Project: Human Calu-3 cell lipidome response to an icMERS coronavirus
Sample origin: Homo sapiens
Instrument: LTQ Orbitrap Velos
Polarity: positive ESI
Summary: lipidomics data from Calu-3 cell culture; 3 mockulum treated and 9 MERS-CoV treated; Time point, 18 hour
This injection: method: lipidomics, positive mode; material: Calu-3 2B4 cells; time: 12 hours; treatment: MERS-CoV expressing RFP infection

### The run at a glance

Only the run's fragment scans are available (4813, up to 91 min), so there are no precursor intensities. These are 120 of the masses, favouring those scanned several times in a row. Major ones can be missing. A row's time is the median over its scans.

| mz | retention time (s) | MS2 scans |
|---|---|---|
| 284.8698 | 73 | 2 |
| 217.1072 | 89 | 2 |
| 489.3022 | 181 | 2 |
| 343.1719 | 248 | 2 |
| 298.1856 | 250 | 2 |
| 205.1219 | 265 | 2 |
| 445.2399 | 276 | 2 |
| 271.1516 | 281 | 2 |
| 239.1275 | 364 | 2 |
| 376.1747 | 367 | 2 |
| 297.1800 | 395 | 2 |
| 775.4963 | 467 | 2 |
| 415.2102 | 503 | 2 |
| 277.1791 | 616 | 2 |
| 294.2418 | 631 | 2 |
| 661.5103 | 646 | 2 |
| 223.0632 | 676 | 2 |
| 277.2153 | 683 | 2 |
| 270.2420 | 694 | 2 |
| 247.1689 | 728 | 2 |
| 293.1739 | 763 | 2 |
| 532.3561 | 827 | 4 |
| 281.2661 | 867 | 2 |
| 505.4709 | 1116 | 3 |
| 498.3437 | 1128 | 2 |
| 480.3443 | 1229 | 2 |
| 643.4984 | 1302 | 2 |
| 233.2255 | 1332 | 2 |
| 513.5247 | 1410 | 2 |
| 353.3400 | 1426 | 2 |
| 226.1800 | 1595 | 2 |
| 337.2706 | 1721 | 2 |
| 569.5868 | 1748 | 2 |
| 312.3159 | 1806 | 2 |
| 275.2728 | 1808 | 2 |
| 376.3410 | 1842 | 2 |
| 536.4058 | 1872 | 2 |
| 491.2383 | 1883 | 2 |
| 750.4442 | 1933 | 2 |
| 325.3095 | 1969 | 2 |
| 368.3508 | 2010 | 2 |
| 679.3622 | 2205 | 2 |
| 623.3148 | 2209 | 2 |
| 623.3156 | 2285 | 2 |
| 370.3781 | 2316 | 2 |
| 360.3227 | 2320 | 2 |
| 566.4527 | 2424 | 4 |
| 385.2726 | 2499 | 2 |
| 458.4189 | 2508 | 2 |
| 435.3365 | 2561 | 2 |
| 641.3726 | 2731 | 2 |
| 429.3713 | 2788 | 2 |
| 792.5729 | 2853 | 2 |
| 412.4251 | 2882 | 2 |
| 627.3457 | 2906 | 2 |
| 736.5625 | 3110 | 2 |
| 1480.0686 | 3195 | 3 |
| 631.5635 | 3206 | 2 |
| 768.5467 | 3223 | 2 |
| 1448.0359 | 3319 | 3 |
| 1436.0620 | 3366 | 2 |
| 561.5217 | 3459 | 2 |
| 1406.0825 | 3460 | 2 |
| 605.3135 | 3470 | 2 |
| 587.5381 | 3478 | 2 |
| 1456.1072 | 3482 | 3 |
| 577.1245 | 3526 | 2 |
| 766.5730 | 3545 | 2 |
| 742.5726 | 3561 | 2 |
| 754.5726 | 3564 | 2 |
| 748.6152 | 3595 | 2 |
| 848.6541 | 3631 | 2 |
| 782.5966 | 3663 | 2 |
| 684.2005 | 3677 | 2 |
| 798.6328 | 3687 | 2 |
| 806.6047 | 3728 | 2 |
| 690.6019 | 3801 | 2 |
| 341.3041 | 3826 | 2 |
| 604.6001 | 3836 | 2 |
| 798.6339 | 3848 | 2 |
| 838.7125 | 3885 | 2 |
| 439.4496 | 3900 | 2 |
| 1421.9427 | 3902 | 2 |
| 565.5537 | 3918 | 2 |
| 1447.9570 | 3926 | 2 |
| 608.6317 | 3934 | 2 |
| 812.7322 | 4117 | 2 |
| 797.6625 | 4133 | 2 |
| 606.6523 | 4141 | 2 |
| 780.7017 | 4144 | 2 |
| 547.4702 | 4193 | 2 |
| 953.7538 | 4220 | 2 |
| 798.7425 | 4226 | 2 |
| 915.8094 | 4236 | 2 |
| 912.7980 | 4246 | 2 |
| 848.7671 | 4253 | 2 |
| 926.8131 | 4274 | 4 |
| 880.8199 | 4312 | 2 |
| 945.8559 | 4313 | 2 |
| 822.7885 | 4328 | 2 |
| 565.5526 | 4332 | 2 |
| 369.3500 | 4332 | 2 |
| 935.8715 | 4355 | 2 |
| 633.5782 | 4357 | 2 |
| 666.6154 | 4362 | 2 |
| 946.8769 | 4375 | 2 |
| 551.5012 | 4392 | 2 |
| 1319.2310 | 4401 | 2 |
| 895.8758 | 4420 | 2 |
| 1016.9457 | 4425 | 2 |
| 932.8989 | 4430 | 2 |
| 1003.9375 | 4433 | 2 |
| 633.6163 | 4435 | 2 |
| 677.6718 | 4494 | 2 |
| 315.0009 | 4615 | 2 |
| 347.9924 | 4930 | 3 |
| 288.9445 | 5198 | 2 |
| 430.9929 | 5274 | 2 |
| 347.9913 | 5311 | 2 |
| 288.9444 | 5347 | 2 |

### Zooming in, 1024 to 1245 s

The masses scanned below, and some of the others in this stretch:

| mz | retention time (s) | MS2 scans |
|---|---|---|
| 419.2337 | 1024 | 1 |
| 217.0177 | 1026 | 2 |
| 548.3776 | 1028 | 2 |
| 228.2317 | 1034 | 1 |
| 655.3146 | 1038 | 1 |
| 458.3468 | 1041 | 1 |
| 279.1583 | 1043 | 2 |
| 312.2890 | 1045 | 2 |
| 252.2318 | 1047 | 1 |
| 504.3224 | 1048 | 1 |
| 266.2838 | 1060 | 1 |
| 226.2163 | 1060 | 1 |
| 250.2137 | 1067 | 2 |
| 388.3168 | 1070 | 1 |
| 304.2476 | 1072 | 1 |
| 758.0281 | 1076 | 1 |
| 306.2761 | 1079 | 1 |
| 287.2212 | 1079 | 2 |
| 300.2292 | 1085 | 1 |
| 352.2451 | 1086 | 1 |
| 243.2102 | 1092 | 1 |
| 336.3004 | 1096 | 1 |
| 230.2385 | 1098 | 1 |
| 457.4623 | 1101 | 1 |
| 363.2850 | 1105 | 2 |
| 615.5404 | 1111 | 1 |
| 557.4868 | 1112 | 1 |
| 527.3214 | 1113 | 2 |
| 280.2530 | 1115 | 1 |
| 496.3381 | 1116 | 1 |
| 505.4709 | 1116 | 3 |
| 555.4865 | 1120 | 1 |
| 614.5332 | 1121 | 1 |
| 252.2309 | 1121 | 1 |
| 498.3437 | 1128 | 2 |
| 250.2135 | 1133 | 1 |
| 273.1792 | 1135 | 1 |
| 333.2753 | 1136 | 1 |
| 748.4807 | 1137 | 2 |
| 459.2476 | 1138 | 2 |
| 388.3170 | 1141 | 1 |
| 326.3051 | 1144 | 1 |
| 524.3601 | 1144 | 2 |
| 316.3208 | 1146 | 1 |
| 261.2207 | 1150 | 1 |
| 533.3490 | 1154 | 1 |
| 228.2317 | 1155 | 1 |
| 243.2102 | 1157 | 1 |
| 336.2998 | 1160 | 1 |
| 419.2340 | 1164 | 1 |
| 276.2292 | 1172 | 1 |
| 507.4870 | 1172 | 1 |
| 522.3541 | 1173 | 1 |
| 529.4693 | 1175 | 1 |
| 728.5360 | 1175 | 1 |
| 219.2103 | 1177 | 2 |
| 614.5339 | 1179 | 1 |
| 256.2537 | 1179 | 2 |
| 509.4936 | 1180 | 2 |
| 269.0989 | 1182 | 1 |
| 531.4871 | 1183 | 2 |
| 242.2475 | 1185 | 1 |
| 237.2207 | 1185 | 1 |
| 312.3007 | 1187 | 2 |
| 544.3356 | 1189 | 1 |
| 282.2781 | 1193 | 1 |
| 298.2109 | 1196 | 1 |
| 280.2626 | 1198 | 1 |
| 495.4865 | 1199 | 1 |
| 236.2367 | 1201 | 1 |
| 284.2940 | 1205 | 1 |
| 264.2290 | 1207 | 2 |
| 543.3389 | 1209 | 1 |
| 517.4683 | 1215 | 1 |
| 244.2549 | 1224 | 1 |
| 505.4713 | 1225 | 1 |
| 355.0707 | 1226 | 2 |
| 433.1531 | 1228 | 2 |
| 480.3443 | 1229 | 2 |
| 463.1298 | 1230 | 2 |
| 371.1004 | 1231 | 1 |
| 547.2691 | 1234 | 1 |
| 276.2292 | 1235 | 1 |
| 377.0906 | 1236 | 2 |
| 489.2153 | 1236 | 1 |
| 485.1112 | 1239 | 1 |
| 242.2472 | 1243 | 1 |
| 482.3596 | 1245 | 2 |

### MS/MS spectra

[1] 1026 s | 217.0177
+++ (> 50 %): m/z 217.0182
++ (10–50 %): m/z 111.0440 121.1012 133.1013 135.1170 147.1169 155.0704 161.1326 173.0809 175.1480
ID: Unknown.

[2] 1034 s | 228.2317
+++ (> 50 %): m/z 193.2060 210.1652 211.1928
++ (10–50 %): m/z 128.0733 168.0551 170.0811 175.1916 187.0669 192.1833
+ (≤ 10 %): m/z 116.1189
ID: Tentative composition C14H30NO+. Some main peaks are unassigned, so the spectrum may be mixed.

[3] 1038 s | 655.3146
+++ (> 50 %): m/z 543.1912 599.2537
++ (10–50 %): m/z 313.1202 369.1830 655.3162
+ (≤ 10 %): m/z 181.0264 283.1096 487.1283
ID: Tentative formulas, best first: C40H44N2NaO5+, score 0.18. Losses from the precursor: C4H8 to 599.2537.

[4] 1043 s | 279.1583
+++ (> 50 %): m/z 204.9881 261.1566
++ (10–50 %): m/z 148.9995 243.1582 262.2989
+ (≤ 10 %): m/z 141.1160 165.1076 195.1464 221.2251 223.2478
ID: Ion formula C16H23O4+; adduct and structure open. This scan alone may not settle the call. Some main peaks are unassigned, so the spectrum may be mixed.

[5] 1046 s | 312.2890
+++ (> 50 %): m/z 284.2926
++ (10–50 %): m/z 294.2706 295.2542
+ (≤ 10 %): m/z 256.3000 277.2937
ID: Ion formula C19H38NO2+; adduct and structure open. This scan alone may not settle the call.

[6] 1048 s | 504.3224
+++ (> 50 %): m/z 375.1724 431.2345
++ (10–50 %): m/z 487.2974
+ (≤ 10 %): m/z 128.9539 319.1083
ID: Tentative composition C29H47NO4P+. (p = 0.59).
Annotated peaks: m/z 487.2974 C29H44O4P+ (NH3 lost); m/z 431.2345 C25H36O4P+ (C4H11N lost); m/z 375.1724 C21H28O4P+ (C8H19N lost); m/z 319.1083 C17H20O4P+ (C12H27N lost)
Chance of each structure for C29H43O4P [M+NH4]+: 0.47 CC(C)(C)c1cc2c(c(C(C)(C)C)c1)OP(=O)(O)Oc1c(cc(C(C)(C)C)cc1C(C)(C)C)C2; 0.53 other

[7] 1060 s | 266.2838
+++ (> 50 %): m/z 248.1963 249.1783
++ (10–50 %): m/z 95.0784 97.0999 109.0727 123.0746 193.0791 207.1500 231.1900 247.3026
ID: Tentative composition C18H36N+. This scan alone may not settle the call. Some main peaks are unassigned, so the spectrum may be mixed.

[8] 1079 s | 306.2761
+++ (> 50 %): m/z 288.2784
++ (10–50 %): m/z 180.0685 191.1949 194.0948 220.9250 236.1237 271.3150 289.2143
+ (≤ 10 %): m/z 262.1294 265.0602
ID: Tentative composition C18H37NNaO+. This ion alone may not settle the call. Some main peaks are unassigned, so the spectrum may be mixed.

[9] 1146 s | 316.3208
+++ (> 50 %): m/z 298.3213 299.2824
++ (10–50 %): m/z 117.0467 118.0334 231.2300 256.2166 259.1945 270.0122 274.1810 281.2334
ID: Tentative composition C19H42NO2+. This scan alone may not settle the call.

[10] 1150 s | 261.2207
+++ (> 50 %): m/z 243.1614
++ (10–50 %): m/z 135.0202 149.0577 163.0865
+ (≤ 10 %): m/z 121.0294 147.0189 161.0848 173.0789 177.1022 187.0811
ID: Tentative composition C18H29O+. This scan alone may not settle the call. Some main peaks are unassigned, so the spectrum may be mixed.

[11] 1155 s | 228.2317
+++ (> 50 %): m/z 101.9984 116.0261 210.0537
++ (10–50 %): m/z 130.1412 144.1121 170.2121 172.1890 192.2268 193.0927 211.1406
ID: Tentative composition C14H30NO+. Some main peaks are unassigned, so the spectrum may be mixed.

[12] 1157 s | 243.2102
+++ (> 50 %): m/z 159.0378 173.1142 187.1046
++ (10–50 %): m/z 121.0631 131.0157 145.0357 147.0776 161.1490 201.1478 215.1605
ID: Ion formula C18H27+; adduct and structure open. This scan alone may not settle the call. Some main peaks are unassigned, so the spectrum may be mixed.

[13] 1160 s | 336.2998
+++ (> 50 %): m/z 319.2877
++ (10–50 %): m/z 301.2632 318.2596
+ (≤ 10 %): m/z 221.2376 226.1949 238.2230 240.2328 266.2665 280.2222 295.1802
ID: Tentative composition C20H38N3O+. This scan alone may not settle the call. Some main peaks are unassigned, so the spectrum may be mixed.

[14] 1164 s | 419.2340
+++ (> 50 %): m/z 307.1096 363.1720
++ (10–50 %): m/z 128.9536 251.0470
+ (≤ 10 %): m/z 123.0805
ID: C24H36O4P+; most likely C24H35O4P as [M+H]+. No structure assigned. (p = 0.87). Class: Organic phosphoric acids and derivatives.
Annotated peaks: m/z 363.1720 C20H28O4P+ (C4H8 lost); m/z 307.1096 C16H20O4P+ (C8H16 lost); m/z 251.0470 C12H12O4P+ (C12H24 lost); m/z 123.0805 C8H11O+
Chance of each structure for C24H35O4P [M+H]+: 0.08 CC(C)(C)c1ccc(OP(=O)(O)Oc2ccccc2C(C)(C)C)c(C(C)(C)C)c1; 0.03 CCCCOP(=O)(Oc1ccc(C(C)(C)C)cc1)Oc1ccc(C(C)(C)C)cc1 (in silico); 0.03 CC(C)(C)c1cc(C(C)(C)C)c(OP(=O)(O)Oc2ccccc2)c(C(C)(C)C)c1 (in silico); 0.86 other

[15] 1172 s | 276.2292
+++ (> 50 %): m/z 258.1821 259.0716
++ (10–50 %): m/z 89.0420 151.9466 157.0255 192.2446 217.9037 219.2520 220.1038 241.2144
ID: Ion formula C16H31NNaO+; adduct and structure open. This ion alone may not settle the call. Some main peaks are unassigned, so the spectrum may be mixed.

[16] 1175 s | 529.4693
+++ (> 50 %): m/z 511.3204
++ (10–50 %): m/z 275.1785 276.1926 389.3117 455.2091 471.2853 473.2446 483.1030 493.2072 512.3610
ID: Tentative composition C32H62N2NaO2+. This ion alone may not settle the call. Some main peaks are unassigned, so the spectrum may be mixed.

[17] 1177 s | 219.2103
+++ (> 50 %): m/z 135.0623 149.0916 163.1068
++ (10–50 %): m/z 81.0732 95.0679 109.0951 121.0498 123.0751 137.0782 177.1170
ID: Ion formula C16H27+; adduct and structure open. This scan alone may not settle the call. Some main peaks are unassigned, so the spectrum may be mixed.

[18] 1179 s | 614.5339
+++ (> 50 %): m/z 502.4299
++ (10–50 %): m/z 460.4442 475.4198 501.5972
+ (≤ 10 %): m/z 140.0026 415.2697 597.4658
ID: Tentative composition C36H72NO6+. This scan alone may not settle the call. Some main peaks are unassigned, so the spectrum may be mixed.

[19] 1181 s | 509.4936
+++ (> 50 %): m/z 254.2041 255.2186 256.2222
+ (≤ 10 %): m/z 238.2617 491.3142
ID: Tentative composition C32H63N2O2+. The selected precursor is its M+2 isotope peak. (p = 0.68)

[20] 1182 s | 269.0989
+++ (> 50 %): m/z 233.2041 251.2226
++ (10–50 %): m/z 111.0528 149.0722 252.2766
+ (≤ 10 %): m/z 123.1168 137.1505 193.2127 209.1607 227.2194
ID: Tentative composition C17H17OS+. This scan alone may not settle the call. Some main peaks are unassigned, so the spectrum may be mixed.

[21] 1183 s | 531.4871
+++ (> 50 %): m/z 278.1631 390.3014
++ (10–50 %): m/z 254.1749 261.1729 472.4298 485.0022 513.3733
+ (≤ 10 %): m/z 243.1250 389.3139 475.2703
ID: Tentative composition C34H63N2O2+. This scan alone may not settle the call. Some main peaks are unassigned, so the spectrum may be mixed.

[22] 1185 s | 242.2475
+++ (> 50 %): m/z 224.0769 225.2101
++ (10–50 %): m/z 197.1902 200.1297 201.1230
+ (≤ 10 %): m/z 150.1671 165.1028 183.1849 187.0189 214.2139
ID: Tentative composition C15H32NO+.

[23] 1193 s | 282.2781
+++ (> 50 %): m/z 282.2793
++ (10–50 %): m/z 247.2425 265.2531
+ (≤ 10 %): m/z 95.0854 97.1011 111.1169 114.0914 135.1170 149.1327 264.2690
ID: Tentatively the lipid FA 18:1 amide (C18H35NO, [M+H]+). (p = 0.61).
Annotated peaks: m/z 282.2793 precursor; m/z 265.2531 C18H33O+ (NH3 lost); m/z 264.2690 C18H34N+ (H2O lost); m/z 247.2425 C18H31+ (H2O + NH3 lost); m/z 149.1327 C11H17+; m/z 135.1170 C10H15+; m/z 114.0914 C6H12NO+ (C12H24 lost); m/z 111.1169 C8H15+ (C10H21NO lost); m/z 97.1011 C7H13+ (C11H23NO lost); m/z 95.0854 C7H11+ (C11H25NO lost)

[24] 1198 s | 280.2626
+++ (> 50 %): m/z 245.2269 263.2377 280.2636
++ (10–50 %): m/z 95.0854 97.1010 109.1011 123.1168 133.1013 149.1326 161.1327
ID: C18H34NO+; most likely C18H33NO as [M+H]+. No structure assigned. (p = 0.86).
Annotated peaks: m/z 280.2636 precursor; m/z 263.2377 C18H31O+ (NH3 lost); m/z 245.2269 C18H29+ (H2O + NH3 lost); m/z 149.1326 C11H17+ (C7H17NO lost); m/z 133.1013 C10H13+; m/z 123.1168 C9H15+ (C9H19NO lost); m/z 109.1011 C8H13+ (C10H21NO lost); m/z 97.1010 C7H13+ (C11H21NO lost); m/z 95.0854 C7H11+ (C11H23NO lost)

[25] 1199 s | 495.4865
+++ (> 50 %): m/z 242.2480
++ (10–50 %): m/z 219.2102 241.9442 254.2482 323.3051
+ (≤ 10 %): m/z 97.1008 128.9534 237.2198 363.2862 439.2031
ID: Tentative composition C31H63N2O2+. (p = 0.80).
Annotated peaks: m/z 323.3051 C20H39N2O+ (C11H24O lost); m/z 254.2482 C16H32NO+; m/z 242.2480 C15H32NO+; m/z 219.2102 C16H27+; m/z 97.1008 C7H13+
Chance of each structure for C31H62N2O2 [M+H]+: 0.24 N-[(pentadecanoylamino)methyl]pentadecanamide, CCCCCCCCCCCCCCC(=O)NCNC(=O)CCCCCCCCCCCCCC; 0.76 other

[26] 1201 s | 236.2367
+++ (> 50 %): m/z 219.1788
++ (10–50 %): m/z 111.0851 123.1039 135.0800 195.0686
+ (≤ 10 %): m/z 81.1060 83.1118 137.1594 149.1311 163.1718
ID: Tentative composition C16H30N+. This scan alone may not settle the call. Some main peaks are unassigned, so the spectrum may be mixed.

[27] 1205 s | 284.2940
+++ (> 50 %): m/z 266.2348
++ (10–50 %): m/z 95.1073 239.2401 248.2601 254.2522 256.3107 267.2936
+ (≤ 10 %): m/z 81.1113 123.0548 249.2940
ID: Tentative composition C18H38NO+. Some main peaks are unassigned, so the spectrum may be mixed.

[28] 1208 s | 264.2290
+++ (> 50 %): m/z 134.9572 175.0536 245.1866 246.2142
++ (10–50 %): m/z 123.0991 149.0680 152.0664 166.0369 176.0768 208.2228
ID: Tentative composition C15H31NNaO+. This ion alone may not settle the call. Some main peaks are unassigned, so the spectrum may be mixed.

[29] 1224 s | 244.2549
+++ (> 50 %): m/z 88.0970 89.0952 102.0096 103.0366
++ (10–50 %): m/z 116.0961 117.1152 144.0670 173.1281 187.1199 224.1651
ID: No confident match or formula.

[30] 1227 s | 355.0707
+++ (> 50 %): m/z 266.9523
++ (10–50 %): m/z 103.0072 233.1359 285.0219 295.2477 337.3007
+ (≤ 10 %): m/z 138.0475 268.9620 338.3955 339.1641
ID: Likely siloxane background ion. This scan alone may not settle the call. (p = 0.93)

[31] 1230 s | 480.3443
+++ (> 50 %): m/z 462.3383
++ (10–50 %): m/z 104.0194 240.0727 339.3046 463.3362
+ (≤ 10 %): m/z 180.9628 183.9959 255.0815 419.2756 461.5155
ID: Ion formula C24H51NO6P+; adduct and structure open. This scan alone may not settle the call.

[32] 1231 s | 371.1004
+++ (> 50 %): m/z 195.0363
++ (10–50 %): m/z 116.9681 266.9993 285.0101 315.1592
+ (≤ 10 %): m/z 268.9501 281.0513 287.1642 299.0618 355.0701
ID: Likely siloxane background ion. (p = 0.95)

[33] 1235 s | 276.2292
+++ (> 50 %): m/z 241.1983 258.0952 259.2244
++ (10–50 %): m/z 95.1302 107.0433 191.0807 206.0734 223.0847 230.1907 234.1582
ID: Tentative composition C16H31NNaO+. This ion alone may not settle the call. Some main peaks are unassigned, so the spectrum may be mixed.

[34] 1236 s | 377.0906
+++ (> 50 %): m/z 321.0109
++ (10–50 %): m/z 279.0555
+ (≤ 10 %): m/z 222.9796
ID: Reads as calcium adduct ion (CaC17H21O7+). This scan alone may not settle the call. (p = 0.76)

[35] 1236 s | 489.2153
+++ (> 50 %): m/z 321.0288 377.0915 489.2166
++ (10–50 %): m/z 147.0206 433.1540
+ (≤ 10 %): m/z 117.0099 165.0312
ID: Tentative formulas, best first: C23H39O7P2+, score 0.41. Losses from the precursor: C4H8 to 433.1540.

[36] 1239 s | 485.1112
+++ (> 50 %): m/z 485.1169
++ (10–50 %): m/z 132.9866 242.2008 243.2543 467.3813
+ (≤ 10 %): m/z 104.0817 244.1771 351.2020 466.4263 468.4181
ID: By mass alone: 104.0817 C3H10N3O+.

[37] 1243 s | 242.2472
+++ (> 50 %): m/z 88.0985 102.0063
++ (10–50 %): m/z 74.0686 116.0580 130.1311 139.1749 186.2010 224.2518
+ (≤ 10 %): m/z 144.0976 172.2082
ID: Tentative composition C15H32NO+. This scan alone may not settle the call. Some main peaks are unassigned, so the spectrum may be mixed.

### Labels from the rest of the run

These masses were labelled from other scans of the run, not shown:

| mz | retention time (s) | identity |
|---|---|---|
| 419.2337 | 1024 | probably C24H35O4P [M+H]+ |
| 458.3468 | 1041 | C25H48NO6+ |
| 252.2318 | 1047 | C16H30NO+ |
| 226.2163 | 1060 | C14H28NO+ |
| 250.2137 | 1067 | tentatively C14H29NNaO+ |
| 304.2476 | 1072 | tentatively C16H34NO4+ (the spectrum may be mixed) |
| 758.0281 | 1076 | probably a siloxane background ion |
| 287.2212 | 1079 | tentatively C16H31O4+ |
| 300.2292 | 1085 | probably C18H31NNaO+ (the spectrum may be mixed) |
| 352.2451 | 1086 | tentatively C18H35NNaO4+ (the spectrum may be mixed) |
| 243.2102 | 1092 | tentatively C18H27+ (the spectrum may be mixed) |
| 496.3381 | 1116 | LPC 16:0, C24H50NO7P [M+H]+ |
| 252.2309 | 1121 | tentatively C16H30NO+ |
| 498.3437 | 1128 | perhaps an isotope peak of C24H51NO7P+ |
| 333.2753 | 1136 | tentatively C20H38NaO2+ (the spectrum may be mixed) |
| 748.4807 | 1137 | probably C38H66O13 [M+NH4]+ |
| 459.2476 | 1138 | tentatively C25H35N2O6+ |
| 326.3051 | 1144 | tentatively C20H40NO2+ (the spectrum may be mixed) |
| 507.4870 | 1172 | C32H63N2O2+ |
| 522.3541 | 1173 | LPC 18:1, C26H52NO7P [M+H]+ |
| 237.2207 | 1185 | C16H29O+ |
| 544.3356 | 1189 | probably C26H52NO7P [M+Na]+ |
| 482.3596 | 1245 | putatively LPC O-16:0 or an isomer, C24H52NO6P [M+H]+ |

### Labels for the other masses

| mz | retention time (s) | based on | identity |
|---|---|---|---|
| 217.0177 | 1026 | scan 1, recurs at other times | no label (perhaps background, or a peak's tail) |
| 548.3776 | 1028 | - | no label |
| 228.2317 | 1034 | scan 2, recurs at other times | tentatively C14H30NO+ (the spectrum may be mixed) (perhaps background, or a peak's tail) |
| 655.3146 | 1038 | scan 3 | no label |
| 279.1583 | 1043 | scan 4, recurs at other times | probably C16H23O4+ (the spectrum may be mixed) (perhaps background, or a peak's tail) |
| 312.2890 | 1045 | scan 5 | probably C19H38NO2+ |
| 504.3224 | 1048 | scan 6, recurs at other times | tentatively C29H47NO4P+ (perhaps background, or a peak's tail) |
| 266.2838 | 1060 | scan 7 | tentatively C18H36N+ (the spectrum may be mixed) |
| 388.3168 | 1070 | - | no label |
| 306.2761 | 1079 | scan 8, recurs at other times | tentatively C18H37NNaO+ (the spectrum may be mixed) (perhaps background, or a peak's tail) |
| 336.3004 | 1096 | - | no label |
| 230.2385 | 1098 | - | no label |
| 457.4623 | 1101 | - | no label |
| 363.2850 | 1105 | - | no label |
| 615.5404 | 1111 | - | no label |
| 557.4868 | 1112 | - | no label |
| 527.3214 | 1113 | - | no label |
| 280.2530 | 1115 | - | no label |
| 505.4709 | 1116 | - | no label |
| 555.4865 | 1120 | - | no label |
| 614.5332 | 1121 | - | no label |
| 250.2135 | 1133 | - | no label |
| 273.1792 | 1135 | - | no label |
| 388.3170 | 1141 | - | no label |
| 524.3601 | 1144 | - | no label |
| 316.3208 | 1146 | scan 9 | tentatively C19H42NO2+ |
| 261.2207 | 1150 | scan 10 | tentatively C18H29O+ (the spectrum may be mixed) |
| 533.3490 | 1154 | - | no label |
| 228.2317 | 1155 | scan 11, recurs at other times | tentatively C14H30NO+ (the spectrum may be mixed) (perhaps background, or a peak's tail) |
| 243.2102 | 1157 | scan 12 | probably C18H27+ (the spectrum may be mixed) |
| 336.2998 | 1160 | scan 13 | tentatively C20H38N3O+ (the spectrum may be mixed) |
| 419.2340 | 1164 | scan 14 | probably C24H35O4P [M+H]+ |
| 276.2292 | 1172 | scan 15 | probably C16H31NNaO+ (the spectrum may be mixed) |
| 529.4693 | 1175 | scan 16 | tentatively C32H62N2NaO2+ (the spectrum may be mixed) |
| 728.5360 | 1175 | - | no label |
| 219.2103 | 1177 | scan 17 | probably C16H27+ (the spectrum may be mixed) |
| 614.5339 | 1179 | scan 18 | tentatively C36H72NO6+ (the spectrum may be mixed) |
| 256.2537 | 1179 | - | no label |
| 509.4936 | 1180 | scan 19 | perhaps an isotope peak of C32H63N2O2+ |
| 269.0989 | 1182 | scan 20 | tentatively C17H17OS+ (the spectrum may be mixed) |
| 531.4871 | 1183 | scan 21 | tentatively C34H63N2O2+ (the spectrum may be mixed) |
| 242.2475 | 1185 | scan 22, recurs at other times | tentatively C15H32NO+ (perhaps background, or a peak's tail) |
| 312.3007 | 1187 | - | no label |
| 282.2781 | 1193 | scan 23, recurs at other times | tentatively FA 18:1 amide, C18H35NO [M+H]+, usually a lab contaminant (perhaps background, or a peak's tail) |
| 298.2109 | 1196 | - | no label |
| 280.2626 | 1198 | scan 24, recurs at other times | probably C18H33NO [M+H]+ (perhaps background, or a peak's tail) |
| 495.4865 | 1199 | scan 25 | tentatively C31H63N2O2+ |
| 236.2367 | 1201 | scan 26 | tentatively C16H30N+ (the spectrum may be mixed) |
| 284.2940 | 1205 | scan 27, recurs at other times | tentatively C18H38NO+ (the spectrum may be mixed) (perhaps background, or a peak's tail) |
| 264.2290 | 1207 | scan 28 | tentatively C15H31NNaO+ (the spectrum may be mixed) |
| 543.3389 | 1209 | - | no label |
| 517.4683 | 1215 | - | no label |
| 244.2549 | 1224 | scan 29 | no label |
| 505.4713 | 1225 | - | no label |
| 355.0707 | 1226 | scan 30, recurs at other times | probably a siloxane background ion (perhaps background, or a peak's tail) |
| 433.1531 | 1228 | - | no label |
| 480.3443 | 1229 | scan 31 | probably C24H51NO6P+ |
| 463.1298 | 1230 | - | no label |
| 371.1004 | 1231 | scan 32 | probably a siloxane background ion |
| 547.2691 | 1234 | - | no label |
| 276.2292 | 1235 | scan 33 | tentatively C16H31NNaO+ (the spectrum may be mixed) |
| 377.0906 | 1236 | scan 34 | probably a calcium adduct ion |
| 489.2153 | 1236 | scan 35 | no label |
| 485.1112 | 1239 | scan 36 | no label |
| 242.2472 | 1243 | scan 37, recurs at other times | tentatively C15H32NO+ (the spectrum may be mixed) (perhaps background, or a peak's tail) |